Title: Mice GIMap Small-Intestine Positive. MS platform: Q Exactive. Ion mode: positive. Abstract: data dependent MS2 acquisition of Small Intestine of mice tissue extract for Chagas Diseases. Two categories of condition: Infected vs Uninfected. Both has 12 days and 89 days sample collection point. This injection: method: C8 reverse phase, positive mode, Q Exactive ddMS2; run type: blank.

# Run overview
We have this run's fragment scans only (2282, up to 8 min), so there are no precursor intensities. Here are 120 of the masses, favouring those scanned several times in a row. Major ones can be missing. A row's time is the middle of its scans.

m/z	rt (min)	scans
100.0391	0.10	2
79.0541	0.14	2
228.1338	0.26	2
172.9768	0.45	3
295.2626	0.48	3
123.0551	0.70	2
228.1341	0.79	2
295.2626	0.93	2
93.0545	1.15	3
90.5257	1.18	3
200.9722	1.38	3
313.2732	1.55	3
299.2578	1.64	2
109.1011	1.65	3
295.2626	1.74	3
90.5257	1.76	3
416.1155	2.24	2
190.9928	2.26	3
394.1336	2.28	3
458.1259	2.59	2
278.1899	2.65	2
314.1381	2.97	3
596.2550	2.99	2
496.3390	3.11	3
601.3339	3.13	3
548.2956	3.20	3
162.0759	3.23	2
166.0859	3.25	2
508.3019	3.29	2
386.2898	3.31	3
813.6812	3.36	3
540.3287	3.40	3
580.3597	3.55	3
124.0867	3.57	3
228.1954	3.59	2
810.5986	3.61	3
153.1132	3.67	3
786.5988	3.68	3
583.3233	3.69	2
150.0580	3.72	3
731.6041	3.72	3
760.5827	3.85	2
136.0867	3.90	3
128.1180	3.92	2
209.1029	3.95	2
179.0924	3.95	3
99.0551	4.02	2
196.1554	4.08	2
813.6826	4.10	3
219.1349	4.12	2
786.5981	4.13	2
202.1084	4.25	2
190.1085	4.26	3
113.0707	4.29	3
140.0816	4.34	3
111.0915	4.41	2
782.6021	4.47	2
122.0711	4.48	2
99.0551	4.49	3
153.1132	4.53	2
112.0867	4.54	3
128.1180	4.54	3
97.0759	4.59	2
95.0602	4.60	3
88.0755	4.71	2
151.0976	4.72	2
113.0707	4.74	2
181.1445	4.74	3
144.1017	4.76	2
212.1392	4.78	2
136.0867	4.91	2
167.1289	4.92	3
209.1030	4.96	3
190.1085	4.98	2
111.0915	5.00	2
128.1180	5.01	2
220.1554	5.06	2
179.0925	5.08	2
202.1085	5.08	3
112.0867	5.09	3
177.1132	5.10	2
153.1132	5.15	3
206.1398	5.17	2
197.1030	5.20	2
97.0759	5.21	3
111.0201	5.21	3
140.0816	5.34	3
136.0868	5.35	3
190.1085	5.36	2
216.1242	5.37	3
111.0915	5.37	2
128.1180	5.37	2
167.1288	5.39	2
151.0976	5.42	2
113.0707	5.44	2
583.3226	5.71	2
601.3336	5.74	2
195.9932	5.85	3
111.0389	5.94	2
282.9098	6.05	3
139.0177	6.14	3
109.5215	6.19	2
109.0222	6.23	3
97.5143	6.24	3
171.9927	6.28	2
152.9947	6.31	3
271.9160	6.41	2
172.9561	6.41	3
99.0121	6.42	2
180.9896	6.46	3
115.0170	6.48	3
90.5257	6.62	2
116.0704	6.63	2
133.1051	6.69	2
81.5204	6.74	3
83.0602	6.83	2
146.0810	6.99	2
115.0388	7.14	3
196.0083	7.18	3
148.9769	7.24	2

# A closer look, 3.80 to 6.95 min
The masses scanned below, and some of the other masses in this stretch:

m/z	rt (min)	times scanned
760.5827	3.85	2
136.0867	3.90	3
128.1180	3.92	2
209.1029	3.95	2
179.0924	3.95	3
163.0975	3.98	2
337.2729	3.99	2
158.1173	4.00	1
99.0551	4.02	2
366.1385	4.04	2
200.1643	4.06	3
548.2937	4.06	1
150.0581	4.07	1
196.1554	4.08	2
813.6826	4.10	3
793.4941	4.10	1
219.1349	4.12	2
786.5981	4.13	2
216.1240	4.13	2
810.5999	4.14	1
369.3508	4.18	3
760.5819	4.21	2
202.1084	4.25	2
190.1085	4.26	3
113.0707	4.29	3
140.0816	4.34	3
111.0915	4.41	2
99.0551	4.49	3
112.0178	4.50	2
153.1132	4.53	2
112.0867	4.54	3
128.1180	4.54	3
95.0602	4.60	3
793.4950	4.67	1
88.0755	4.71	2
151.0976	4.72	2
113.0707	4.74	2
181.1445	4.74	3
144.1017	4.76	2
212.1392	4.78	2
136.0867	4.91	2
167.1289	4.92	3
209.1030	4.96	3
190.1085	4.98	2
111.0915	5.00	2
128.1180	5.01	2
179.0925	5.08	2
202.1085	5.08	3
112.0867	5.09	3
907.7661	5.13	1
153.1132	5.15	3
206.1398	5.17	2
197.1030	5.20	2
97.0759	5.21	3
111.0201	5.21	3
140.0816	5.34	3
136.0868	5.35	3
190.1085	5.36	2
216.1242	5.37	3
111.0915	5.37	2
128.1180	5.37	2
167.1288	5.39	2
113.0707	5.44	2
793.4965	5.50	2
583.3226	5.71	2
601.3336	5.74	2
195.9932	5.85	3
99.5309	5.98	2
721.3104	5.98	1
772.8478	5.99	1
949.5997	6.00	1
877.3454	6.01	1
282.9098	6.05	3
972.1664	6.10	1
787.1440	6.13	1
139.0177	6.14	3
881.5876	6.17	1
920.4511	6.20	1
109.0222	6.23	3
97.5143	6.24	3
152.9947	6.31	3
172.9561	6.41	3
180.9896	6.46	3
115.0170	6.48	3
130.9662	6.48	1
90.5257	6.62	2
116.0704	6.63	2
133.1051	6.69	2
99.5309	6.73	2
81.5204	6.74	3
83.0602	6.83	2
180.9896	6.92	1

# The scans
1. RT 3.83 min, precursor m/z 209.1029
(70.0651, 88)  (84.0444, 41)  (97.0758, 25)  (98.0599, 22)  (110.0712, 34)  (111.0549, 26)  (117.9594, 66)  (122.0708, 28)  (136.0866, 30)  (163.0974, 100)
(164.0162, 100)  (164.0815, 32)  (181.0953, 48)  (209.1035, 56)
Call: Ion formula C9H13N4O2+; adduct and structure open. Estimated probability 0.99.
Possible structures for C9H14N4O3 [M+H-H2O]+ (probability): Carnosine, NCCC(=O)NC(Cc1cnc[nH]1)C(=O)O (22%) | other (78%)
Fragment ions: m/z 70.0651 C4H8N+ | m/z 84.0444 C4H6NO+ | m/z 97.0758 C5H9N2+ | m/z 98.0599 C5H8NO+ | m/z 110.0712 C5H8N3+ (loss of C4H5NO2) | m/z 111.0549 C5H7N2O+ (loss of C4H6N2O) | m/z 122.0708 C6H8N3+ (loss of C3H5NO2) | m/z 136.0866 C7H10N3+ (loss of C2H3NO2) | m/z 163.0974 C8H11N4+ (loss of CH2O2) | m/z 164.0815 C8H10N3O+ (loss of CH3NO) | m/z 209.1035 C9H13N4O2+ precursor

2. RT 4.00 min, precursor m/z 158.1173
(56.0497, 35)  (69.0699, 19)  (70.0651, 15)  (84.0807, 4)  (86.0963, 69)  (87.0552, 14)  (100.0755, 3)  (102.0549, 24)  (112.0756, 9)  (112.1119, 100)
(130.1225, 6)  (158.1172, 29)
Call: Likely formula C8H15NO2 ([M+H]+, ion C8H16NO2+). Estimated probability 0.88. Likely class: Carboxylic acids and derivatives.
Possible structures for C8H15NO2 [M+H]+ (probability): 2-(ethenylamino)-4-methylpentanoic acid, C=CNC(CC(C)C)C(=O)O (13%) | 2-methyl-4-(2-methylpropyl)-1,3-oxazolidin-5-one, CC(C)CC1NC(C)OC1=O (4%) | other (83%)
Fragment ions: m/z 56.0497 C3H6N+ | m/z 69.0699 C5H9+ (loss of C3H7NO2) | m/z 70.0651 C4H8N+ (loss of C4H8O2) | m/z 84.0807 C5H10N+ (loss of C3H6O2) | m/z 86.0963 C5H12N+ (loss of C3H4O2) | m/z 102.0549 C4H8NO2+ (loss of C4H8) | m/z 112.0756 C6H10NO+ (loss of C2H6O) | m/z 112.1119 C7H14N+ (loss of CH2O2) | m/z 130.1225 C7H16NO+ (loss of CO) | m/z 158.1172 C8H16NO2+ precursor

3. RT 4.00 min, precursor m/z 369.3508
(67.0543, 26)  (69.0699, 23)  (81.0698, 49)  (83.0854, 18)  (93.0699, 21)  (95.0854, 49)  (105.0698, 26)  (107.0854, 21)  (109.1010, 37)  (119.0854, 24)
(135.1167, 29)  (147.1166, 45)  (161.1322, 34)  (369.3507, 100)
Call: Ion formula C27H45+; adduct and structure open. Estimated probability 1.00. Likely class: Steroids and steroid derivatives.
Fragment ions: m/z 67.0543 C5H7+ | m/z 69.0699 C5H9+ | m/z 81.0698 C6H9+ | m/z 83.0854 C6H11+ | m/z 93.0699 C7H9+ | m/z 95.0854 C7H11+ | m/z 105.0698 C8H9+ | m/z 107.0854 C8H11+ | m/z 109.1010 C8H13+ | m/z 119.0854 C9H11+ | m/z 135.1167 C10H15+ | m/z 147.1166 C11H15+ | m/z 161.1322 C12H17+ | m/z 369.3507 C27H45+ precursor

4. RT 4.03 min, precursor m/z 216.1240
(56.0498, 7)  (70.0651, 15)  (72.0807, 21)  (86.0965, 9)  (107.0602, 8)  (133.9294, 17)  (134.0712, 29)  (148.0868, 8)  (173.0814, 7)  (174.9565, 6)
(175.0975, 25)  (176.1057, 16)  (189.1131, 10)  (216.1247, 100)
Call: Ion formula C11H14N5+; adduct and structure open. Estimated probability 0.94.
Fragment ions: m/z 56.0498 C3H6N+ | m/z 70.0651 C4H8N+ | m/z 72.0807 C4H10N+ | m/z 107.0602 C6H7N2+ | m/z 134.0712 C7H8N3+ (loss of C4H6N2) | m/z 148.0868 C8H10N3+ (loss of C3H4N2) | m/z 173.0814 C9H9N4+ (loss of C2H5N) | m/z 175.0975 C9H11N4+ (loss of C2H3N) | m/z 176.1057 C9H12N4+• | m/z 189.1131 C10H13N4+ (loss of HCN) | m/z 216.1247 C11H14N5+ precursor

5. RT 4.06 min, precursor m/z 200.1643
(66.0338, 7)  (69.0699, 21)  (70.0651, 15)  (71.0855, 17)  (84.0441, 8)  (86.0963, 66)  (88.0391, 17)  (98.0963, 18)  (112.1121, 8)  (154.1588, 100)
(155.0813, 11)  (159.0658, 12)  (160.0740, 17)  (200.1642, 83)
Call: Ion formula C11H22NO2+; adduct and structure open. Estimated probability 0.99. Likely class: Carboxylic acids and derivatives.
Fragment ions: m/z 66.0338 C4H4N+ | m/z 69.0699 C5H9+ | m/z 70.0651 C4H8N+ | m/z 71.0855 C5H11+ | m/z 84.0441 C4H6NO+ | m/z 86.0963 C5H12N+ | m/z 88.0391 C3H6NO2+ | m/z 98.0963 C6H12N+ | m/z 112.1121 C7H14N+ (loss of C4H8O2) | m/z 154.1588 C10H20N+ (loss of CH2O2) | m/z 200.1642 C11H22NO2+ precursor

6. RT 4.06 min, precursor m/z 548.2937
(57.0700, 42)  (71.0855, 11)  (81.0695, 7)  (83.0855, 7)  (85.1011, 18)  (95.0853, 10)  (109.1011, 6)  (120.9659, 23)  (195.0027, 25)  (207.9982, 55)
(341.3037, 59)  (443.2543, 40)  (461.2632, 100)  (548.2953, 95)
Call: [M+Na]+ of LPS 18:0, C24H48NO9P. Estimated probability 0.93.
Fragment ions: m/z 57.0700 C4H9+ | m/z 71.0855 C5H11+ | m/z 81.0695 C6H9+ | m/z 83.0855 C6H11+ | m/z 85.1011 C6H13+ | m/z 95.0853 C7H11+ | m/z 109.1011 C8H13+ | m/z 195.0027 C3H9NaO6P+ | m/z 207.9982 C3H8NNaO6P+ | m/z 341.3037 C21H41O3+ | m/z 461.2632 C21H43NaO7P+ (loss of C3H5NO2) | m/z 548.2953 C24H48NNaO9P+ precursor

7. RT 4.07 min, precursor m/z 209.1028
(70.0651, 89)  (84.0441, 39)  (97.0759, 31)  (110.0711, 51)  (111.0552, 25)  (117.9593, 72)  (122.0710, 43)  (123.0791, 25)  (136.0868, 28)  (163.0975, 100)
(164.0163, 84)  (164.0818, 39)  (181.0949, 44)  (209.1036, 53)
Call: Ion formula C9H13N4O2+; adduct and structure open. Estimated probability 0.99. Likely class: Carboxylic acids and derivatives.
Possible structures for C9H14N4O3 [M+H-H2O]+ (probability): Carnosine, NCCC(=O)NC(Cc1cnc[nH]1)C(=O)O (22%) | other (78%)
Fragment ions: m/z 70.0651 C4H8N+ | m/z 84.0441 C4H6NO+ | m/z 97.0759 C5H9N2+ | m/z 110.0711 C5H8N3+ (loss of C4H5NO2) | m/z 111.0552 C5H7N2O+ (loss of C4H6N2O) | m/z 122.0710 C6H8N3+ (loss of C3H5NO2) | m/z 123.0791 C6H9N3+• | m/z 136.0868 C7H10N3+ (loss of C2H3NO2) | m/z 163.0975 C8H11N4+ (loss of CH2O2) | m/z 164.0818 C8H10N3O+ (loss of CH3NO) | m/z 209.1036 C9H13N4O2+ precursor

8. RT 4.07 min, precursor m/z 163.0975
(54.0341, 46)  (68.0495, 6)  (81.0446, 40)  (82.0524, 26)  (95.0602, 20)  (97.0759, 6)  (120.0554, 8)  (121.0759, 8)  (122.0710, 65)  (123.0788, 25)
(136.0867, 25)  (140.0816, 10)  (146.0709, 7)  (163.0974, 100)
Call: Ion formula C8H11N4+; adduct and structure open. Estimated probability 1.00.
Fragment ions: m/z 54.0341 C3H4N+ | m/z 68.0495 C4H6N+ (loss of C4H5N3) | m/z 81.0446 C4H5N2+ (loss of C4H6N2) | m/z 95.0602 C5H7N2+ (loss of C3H4N2) | m/z 97.0759 C5H9N2+ (loss of C3H2N2) | m/z 120.0554 C6H6N3+ (loss of C2H5N) | m/z 121.0759 C7H9N2+ (loss of CH2N2) | m/z 122.0710 C6H8N3+ (loss of C2H3N) | m/z 123.0788 C6H9N3+• | m/z 136.0867 C7H10N3+ (loss of HCN) | m/z 146.0709 C8H8N3+ (loss of NH3) | m/z 163.0974 C8H11N4+ precursor

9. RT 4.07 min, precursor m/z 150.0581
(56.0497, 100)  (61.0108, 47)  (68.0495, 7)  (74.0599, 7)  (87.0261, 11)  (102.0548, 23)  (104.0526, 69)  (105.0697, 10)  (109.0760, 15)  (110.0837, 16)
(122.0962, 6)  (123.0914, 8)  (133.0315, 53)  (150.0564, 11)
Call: Neutral formula C5H11NO2S ([M+H]+); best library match Methionine, SMILES CSCCC(N)C(=O)O. Belongs to Organic acids and derivatives > Carboxylic acids and derivatives.
Fragment ions: m/z 56.0497 C3H6N+ (loss of C2H6O2S) | m/z 61.0108 C2H5S+ (loss of C3H7NO2) | m/z 74.0599 C3H8NO+ (loss of C2H4OS) | m/z 87.0261 C4H7S+ (loss of CH5NO2) | m/z 102.0548 C4H8NO2+ (loss of CH4S) | m/z 104.0526 C4H10NS+ (loss of CH2O2) | m/z 133.0315 C5H9O2S+ (loss of NH3) | m/z 150.0564 C5H12NO2S+ precursor

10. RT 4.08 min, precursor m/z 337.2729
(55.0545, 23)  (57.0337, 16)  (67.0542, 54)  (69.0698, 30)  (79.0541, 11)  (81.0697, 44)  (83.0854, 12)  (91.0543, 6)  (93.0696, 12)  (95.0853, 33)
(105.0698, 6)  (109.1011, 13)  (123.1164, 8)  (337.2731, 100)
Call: Ion formula C21H37O3+; adduct and structure open. Estimated probability 1.00.
Fragment ions: m/z 55.0545 C4H7+ | m/z 57.0337 C3H5O+ | m/z 67.0542 C5H7+ | m/z 69.0698 C5H9+ | m/z 79.0541 C6H7+ | m/z 81.0697 C6H9+ | m/z 83.0854 C6H11+ | m/z 91.0543 C7H7+ | m/z 93.0696 C7H9+ | m/z 95.0853 C7H11+ | m/z 105.0698 C8H9+ | m/z 109.1011 C8H13+ | m/z 123.1164 C9H15+ | m/z 337.2731 C21H37O3+ precursor

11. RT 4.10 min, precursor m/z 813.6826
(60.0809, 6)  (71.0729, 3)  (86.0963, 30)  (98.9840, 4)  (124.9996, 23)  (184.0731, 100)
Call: Fragments are those of a sphingomyelin. Mass fits SM 42:2;O2, C47H93N2O6P, as [M+H]+.
Fragment ions: m/z 60.0809 C3H10N+ | m/z 86.0963 C5H12N+ | m/z 124.9996 C2H6O4P+ | m/z 184.0731 C5H15NO4P+

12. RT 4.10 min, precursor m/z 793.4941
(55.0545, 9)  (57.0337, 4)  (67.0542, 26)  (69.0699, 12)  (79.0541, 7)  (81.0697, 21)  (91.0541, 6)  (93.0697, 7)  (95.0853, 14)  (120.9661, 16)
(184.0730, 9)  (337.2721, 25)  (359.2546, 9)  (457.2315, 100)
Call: Low-mass fragments fit 95.0853 C7H11+, 93.0697 C7H9+, 91.0541 C7H7+, 81.0697 C6H9+, 79.0541 C6H7+, 69.0699 C5H9+, 67.0542 C5H7+, 55.0545 C4H7+.

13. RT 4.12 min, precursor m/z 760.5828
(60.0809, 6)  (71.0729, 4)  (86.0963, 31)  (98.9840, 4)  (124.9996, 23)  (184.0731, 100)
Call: Fragments are those of a phosphatidylcholine. Mass fits PC 34:1, C42H82NO8P, as [M+H]+.
Fragment ions: m/z 60.0809 C3H10N+ | m/z 86.0963 C5H12N+ | m/z 124.9996 C2H6O4P+ | m/z 184.0731 C5H15NO4P+

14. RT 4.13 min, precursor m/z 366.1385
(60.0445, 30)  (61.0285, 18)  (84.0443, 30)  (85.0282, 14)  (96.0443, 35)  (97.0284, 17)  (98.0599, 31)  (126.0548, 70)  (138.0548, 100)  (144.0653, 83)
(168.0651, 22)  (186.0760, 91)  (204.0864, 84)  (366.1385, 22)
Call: Ion formula C14H24NO10+; adduct and structure open. Estimated probability 1.00. Likely class: Organooxygen compounds.
Fragment ions: m/z 60.0445 C2H6NO+ | m/z 61.0285 C2H5O2+ | m/z 84.0443 C4H6NO+ | m/z 85.0282 C4H5O2+ | m/z 96.0443 C5H6NO+ | m/z 97.0284 C5H5O2+ | m/z 98.0599 C5H8NO+ | m/z 126.0548 C6H8NO2+ | m/z 138.0548 C7H8NO2+ | m/z 144.0653 C6H10NO3+ | m/z 168.0651 C8H10NO3+ | m/z 186.0760 C8H12NO4+ | m/z 204.0864 C8H14NO5+ | m/z 366.1385 C14H24NO10+ precursor

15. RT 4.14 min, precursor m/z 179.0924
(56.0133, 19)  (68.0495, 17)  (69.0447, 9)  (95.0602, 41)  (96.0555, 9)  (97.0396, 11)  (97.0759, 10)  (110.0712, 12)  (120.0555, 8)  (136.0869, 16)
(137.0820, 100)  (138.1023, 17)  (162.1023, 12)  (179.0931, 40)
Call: Ion formula C8H11N4O+; adduct and structure open. Estimated probability 0.98.
Fragment ions: m/z 56.0133 C2H2NO+ | m/z 68.0495 C4H6N+ | m/z 69.0447 C3H5N2+ | m/z 95.0602 C5H7N2+ (loss of C3H4N2O) | m/z 96.0555 C4H6N3+ (loss of C4H5NO) | m/z 97.0396 C4H5N2O+ (loss of C4H6N2) | m/z 97.0759 C5H9N2+ (loss of C3H2N2O) | m/z 110.0712 C5H8N3+ (loss of C3H3NO) | m/z 120.0555 C6H6N3+ (loss of C2H5NO) | m/z 136.0869 C7H10N3+ (loss of HNCO) | m/z 137.0820 C6H9N4+ (loss of C2H2O) | m/z 179.0931 C8H11N4O+ precursor

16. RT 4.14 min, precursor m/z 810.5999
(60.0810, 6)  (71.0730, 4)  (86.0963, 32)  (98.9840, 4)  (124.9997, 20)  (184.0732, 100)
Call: [M+H]+ of PC 38:4, C46H84NO8P (rule-based lipid annotation).
Fragment ions: m/z 60.0810 C3H10N+ | m/z 86.0963 C5H12N+ | m/z 98.9840 H4O4P+ | m/z 124.9997 C2H6O4P+ | m/z 184.0732 C5H15NO4P+

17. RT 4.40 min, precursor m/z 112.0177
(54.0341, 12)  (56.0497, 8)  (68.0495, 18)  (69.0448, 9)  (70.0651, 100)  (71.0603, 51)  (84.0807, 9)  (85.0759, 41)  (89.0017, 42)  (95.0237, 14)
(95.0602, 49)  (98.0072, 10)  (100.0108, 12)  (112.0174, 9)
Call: Unknown.

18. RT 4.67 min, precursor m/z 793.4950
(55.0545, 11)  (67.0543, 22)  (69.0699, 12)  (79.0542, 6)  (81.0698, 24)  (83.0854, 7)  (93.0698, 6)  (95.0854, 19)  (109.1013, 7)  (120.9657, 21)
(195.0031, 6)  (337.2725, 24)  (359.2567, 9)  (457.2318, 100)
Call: Low-mass fragments fit 109.1013 C8H13+, 95.0854 C7H11+, 93.0698 C7H9+, 83.0854 C6H11+, 81.0698 C6H9+, 79.0542 C6H7+, 69.0699 C5H9+, 67.0543 C5H7+, 55.0545 C4H7+.

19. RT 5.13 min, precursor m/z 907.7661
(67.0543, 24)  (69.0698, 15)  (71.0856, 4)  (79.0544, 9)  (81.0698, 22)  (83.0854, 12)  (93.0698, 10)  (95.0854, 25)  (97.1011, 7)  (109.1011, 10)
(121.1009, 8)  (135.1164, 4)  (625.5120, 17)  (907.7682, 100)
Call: Likely formula C57H104O6 ([M+Na]+, ion C57H104NaO6+). Estimated probability 0.92. Likely class: Glycerolipids.
Fragment ions: m/z 67.0543 C5H7+ | m/z 69.0698 C5H9+ | m/z 71.0856 C5H11+ | m/z 79.0544 C6H7+ | m/z 81.0698 C6H9+ | m/z 83.0854 C6H11+ | m/z 93.0698 C7H9+ | m/z 95.0854 C7H11+ | m/z 97.1011 C7H13+ | m/z 109.1011 C8H13+ | m/z 121.1009 C9H13+ | m/z 135.1164 C10H15+ | m/z 907.7682 C57H104NaO6+ precursor

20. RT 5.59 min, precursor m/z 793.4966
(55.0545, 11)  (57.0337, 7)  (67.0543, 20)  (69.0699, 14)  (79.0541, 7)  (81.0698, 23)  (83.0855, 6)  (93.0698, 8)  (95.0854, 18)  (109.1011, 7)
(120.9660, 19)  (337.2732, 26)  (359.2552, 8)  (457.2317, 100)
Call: Low-mass fragments fit 109.1011 C8H13+, 95.0854 C7H11+, 93.0698 C7H9+, 83.0855 C6H11+, 81.0698 C6H9+, 79.0541 C6H7+, 69.0699 C5H9+, 67.0543 C5H7+, 57.0337 C3H5O+, 55.0545 C4H7+.

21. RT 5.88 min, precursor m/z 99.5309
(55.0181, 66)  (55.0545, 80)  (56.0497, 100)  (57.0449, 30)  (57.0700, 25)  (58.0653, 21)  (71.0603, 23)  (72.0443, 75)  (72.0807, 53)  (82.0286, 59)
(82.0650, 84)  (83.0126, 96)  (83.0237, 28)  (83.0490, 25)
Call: No confident match or formula.

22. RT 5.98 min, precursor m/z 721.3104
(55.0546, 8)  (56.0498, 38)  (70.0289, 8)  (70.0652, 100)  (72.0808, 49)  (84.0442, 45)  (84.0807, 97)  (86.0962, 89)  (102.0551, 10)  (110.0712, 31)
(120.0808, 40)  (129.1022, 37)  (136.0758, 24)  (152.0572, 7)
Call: Low-mass fragments fit 136.0758 C8H10NO+, 129.1022 C6H13N2O+, 120.0808 C8H10N+, 110.0712 C5H8N3+, 102.0551 C4H8NO2+, 86.0962 C5H12N+, 84.0807 C5H10N+, 84.0442 C4H6NO+, 72.0808 C4H10N+, 70.0652 C4H8N+, 70.0289 C3H4NO+, 56.0498 C3H6N+, 55.0546 C4H7+.

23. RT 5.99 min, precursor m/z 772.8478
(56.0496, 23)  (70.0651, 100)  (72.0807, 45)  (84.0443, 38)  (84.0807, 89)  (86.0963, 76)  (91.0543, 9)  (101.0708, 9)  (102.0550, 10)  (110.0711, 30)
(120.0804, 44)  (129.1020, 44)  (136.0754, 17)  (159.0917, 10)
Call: Low-mass fragments fit 159.0917 C10H11N2+, 136.0754 C8H10NO+, 129.1020 C6H13N2O+, 120.0804 C8H10N+, 110.0711 C5H8N3+, 102.0550 C4H8NO2+, 101.0708 C4H9N2O+, 91.0543 C7H7+, 86.0963 C5H12N+, 84.0807 C5H10N+, 84.0443 C4H6NO+, 72.0807 C4H10N+, 70.0651 C4H8N+, 56.0496 C3H6N+.

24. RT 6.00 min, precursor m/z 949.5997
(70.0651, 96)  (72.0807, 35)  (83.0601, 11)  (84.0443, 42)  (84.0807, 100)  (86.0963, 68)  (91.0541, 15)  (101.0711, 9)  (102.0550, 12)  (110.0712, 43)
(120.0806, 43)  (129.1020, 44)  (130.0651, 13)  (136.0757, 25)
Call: Low-mass fragments fit 136.0757 C8H10NO+, 130.0651 C9H8N+, 129.1020 C6H13N2O+, 120.0806 C8H10N+, 110.0712 C5H8N3+, 102.0550 C4H8NO2+, 101.0711 C4H9N2O+, 91.0541 C7H7+, 86.0963 C5H12N+, 84.0807 C5H10N+, 84.0443 C4H6NO+, 83.0601 C4H7N2+, 72.0807 C4H10N+, 70.0651 C4H8N+.

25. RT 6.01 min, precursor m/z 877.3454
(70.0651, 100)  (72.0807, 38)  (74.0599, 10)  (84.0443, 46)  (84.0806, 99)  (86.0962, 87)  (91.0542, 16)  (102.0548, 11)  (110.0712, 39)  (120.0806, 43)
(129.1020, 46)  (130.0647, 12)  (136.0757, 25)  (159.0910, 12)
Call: Low-mass fragments fit 159.0910 C10H11N2+, 136.0757 C8H10NO+, 130.0647 C9H8N+, 129.1020 C6H13N2O+, 120.0806 C8H10N+, 110.0712 C5H8N3+, 102.0548 C4H8NO2+, 91.0542 C7H7+, 86.0962 C5H12N+, 84.0806 C5H10N+, 84.0443 C4H6NO+, 74.0599 C3H8NO+, 72.0807 C4H10N+, 70.0651 C4H8N+.

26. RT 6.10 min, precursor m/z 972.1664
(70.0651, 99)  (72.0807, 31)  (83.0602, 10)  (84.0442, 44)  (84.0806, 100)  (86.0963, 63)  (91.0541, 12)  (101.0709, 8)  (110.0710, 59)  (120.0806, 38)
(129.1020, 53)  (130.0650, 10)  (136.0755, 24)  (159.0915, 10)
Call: Low-mass fragments fit 159.0915 C10H11N2+, 136.0755 C8H10NO+, 130.0650 C9H8N+, 129.1020 C6H13N2O+, 120.0806 C8H10N+, 110.0710 C5H8N3+, 101.0709 C4H9N2O+, 91.0541 C7H7+, 86.0963 C5H12N+, 84.0806 C5H10N+, 84.0442 C4H6NO+, 83.0602 C4H7N2+, 72.0807 C4H10N+, 70.0651 C4H8N+.

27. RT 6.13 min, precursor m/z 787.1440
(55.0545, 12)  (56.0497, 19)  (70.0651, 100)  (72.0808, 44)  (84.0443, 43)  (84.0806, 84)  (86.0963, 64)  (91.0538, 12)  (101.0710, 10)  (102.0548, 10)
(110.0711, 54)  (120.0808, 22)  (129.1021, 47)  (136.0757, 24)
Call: Low-mass fragments fit 136.0757 C8H10NO+, 129.1021 C6H13N2O+, 120.0808 C8H10N+, 110.0711 C5H8N3+, 102.0548 C4H8NO2+, 101.0710 C4H9N2O+, 91.0538 C7H7+, 86.0963 C5H12N+, 84.0806 C5H10N+, 84.0443 C4H6NO+, 72.0808 C4H10N+, 70.0651 C4H8N+, 56.0497 C3H6N+, 55.0545 C4H7+.

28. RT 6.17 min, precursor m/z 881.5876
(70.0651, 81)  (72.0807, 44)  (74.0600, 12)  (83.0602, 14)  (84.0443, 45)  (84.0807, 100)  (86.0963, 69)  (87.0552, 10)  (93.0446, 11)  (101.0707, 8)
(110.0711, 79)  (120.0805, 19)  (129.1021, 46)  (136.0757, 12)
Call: Low-mass fragments fit 136.0757 C8H10NO+, 129.1021 C6H13N2O+, 120.0805 C8H10N+, 110.0711 C5H8N3+, 101.0707 C4H9N2O+, 93.0446 C5H5N2+, 87.0552 C3H7N2O+, 86.0963 C5H12N+, 84.0807 C5H10N+, 84.0443 C4H6NO+, 83.0602 C4H7N2+, 74.0600 C3H8NO+, 72.0807 C4H10N+, 70.0651 C4H8N+.

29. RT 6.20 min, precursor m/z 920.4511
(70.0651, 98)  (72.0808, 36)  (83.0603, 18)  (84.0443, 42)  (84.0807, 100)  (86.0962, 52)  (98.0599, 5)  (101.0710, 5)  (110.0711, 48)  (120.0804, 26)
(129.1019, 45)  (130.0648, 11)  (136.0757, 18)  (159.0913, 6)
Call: Low-mass fragments fit 159.0913 C10H11N2+, 136.0757 C8H10NO+, 130.0648 C9H8N+, 129.1019 C6H13N2O+, 120.0804 C8H10N+, 110.0711 C5H8N3+, 101.0710 C4H9N2O+, 98.0599 C5H8NO+, 86.0962 C5H12N+, 84.0807 C5H10N+, 84.0443 C4H6NO+, 83.0603 C4H7N2+, 72.0808 C4H10N+, 70.0651 C4H8N+.

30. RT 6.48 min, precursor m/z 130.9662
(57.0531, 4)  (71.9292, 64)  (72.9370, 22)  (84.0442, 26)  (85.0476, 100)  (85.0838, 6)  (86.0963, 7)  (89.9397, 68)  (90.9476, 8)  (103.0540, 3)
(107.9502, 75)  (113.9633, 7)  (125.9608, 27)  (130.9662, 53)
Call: Likely inorganic or metal-containing ion. Estimated probability 0.80.

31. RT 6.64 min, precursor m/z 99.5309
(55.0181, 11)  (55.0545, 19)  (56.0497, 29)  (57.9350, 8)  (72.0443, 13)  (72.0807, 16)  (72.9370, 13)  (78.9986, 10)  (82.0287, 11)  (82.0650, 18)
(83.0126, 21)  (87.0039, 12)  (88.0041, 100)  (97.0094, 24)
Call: Unknown.

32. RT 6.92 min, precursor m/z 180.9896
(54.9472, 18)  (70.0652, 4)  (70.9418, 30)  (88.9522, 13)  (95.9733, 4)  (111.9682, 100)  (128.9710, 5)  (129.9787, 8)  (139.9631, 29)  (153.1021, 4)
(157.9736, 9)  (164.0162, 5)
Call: Likely inorganic or metal-containing ion. Estimated probability 0.80.

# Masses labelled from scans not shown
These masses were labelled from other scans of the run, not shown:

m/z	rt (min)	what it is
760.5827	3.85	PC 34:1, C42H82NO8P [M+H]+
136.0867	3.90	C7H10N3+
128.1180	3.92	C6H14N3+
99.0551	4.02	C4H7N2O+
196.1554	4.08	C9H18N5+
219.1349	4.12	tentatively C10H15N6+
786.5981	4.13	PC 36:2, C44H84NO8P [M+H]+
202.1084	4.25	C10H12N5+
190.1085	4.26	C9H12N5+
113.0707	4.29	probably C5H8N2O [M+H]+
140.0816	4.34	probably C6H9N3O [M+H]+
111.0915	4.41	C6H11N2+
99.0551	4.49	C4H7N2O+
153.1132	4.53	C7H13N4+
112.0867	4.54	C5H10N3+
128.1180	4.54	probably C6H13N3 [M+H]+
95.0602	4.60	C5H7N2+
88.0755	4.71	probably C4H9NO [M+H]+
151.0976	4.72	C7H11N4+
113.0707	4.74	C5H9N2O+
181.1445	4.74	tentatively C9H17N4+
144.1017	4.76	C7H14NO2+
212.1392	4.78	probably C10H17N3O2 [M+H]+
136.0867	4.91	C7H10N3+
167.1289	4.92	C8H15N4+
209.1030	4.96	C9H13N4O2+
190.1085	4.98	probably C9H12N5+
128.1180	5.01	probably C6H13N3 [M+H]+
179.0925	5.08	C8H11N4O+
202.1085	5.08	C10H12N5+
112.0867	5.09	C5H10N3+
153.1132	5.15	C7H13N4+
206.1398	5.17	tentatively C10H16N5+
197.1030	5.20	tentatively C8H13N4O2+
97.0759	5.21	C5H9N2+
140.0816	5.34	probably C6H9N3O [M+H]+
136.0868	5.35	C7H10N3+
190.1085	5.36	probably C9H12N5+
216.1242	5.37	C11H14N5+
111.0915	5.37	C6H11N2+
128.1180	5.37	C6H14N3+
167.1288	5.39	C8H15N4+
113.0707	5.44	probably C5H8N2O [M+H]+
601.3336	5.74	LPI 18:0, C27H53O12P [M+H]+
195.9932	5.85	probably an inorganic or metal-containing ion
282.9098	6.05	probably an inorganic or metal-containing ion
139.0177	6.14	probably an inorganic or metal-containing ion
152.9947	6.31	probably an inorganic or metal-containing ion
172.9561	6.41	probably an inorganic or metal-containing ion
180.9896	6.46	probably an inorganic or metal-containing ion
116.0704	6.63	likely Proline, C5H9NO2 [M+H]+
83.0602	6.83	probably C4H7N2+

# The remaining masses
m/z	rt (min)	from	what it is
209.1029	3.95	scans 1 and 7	C9H13N4O2+
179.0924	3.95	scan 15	C8H11N4O+
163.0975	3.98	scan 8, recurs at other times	C8H11N4+ (perhaps background, or a peak's tail)
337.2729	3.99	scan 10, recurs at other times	C21H37O3+ (perhaps background, or a peak's tail)
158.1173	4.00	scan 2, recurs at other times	probably C8H15NO2 [M+H]+ (perhaps background, or a peak's tail)
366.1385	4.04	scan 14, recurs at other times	C14H24NO10+ (perhaps background, or a peak's tail)
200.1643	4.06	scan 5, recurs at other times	C11H22NO2+ (perhaps background, or a peak's tail)
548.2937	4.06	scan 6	LPS 18:0, C24H48NO9P [M+Na]+
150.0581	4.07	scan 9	putatively Methionine, C5H11NO2S [M+H]+
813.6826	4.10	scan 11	SM 42:2;O2, C47H93N2O6P [M+H]+
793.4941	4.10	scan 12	no label
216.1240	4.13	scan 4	C11H14N5+
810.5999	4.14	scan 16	PC 38:4, C46H84NO8P [M+H]+
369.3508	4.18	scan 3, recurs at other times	C27H45+ (perhaps background, or a peak's tail)
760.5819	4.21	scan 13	PC 34:1, C42H82NO8P [M+H]+
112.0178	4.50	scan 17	no label
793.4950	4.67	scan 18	no label
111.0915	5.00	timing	probably [M+H-NH3]+ of the molecule that gives 128.1180 (C6H13N3)
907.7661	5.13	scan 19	probably C57H104O6 [M+Na]+
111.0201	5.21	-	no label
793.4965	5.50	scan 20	no label
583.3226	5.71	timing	probably [M+H-H2O]+ of the molecule that gives 601.3336 (LPI 18:0)
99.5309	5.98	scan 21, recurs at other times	no label (perhaps background, or a peak's tail)
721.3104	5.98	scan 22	no label
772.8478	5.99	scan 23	no label
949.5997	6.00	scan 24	no label
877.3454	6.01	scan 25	no label
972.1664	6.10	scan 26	no label
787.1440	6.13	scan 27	no label
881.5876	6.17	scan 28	no label
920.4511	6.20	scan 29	no label
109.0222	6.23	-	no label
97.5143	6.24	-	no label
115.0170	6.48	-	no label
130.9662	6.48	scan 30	probably an inorganic or metal-containing ion
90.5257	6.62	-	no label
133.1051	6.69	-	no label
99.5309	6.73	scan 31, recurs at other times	no label (perhaps background, or a peak's tail)
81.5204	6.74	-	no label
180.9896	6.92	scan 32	probably an inorganic or metal-containing ion

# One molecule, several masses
- At 5.01 min, 2 masses probably come from one molecule, C6H13N3: 128.1180 [M+H]+ and 111.0915 [M+H-NH3]+.
- At 5.74 min, 2 masses probably come from one molecule, LPI 18:0 (C27H53O12P): 601.3336 [M+H]+ and 583.3226 [M+H-H2O]+.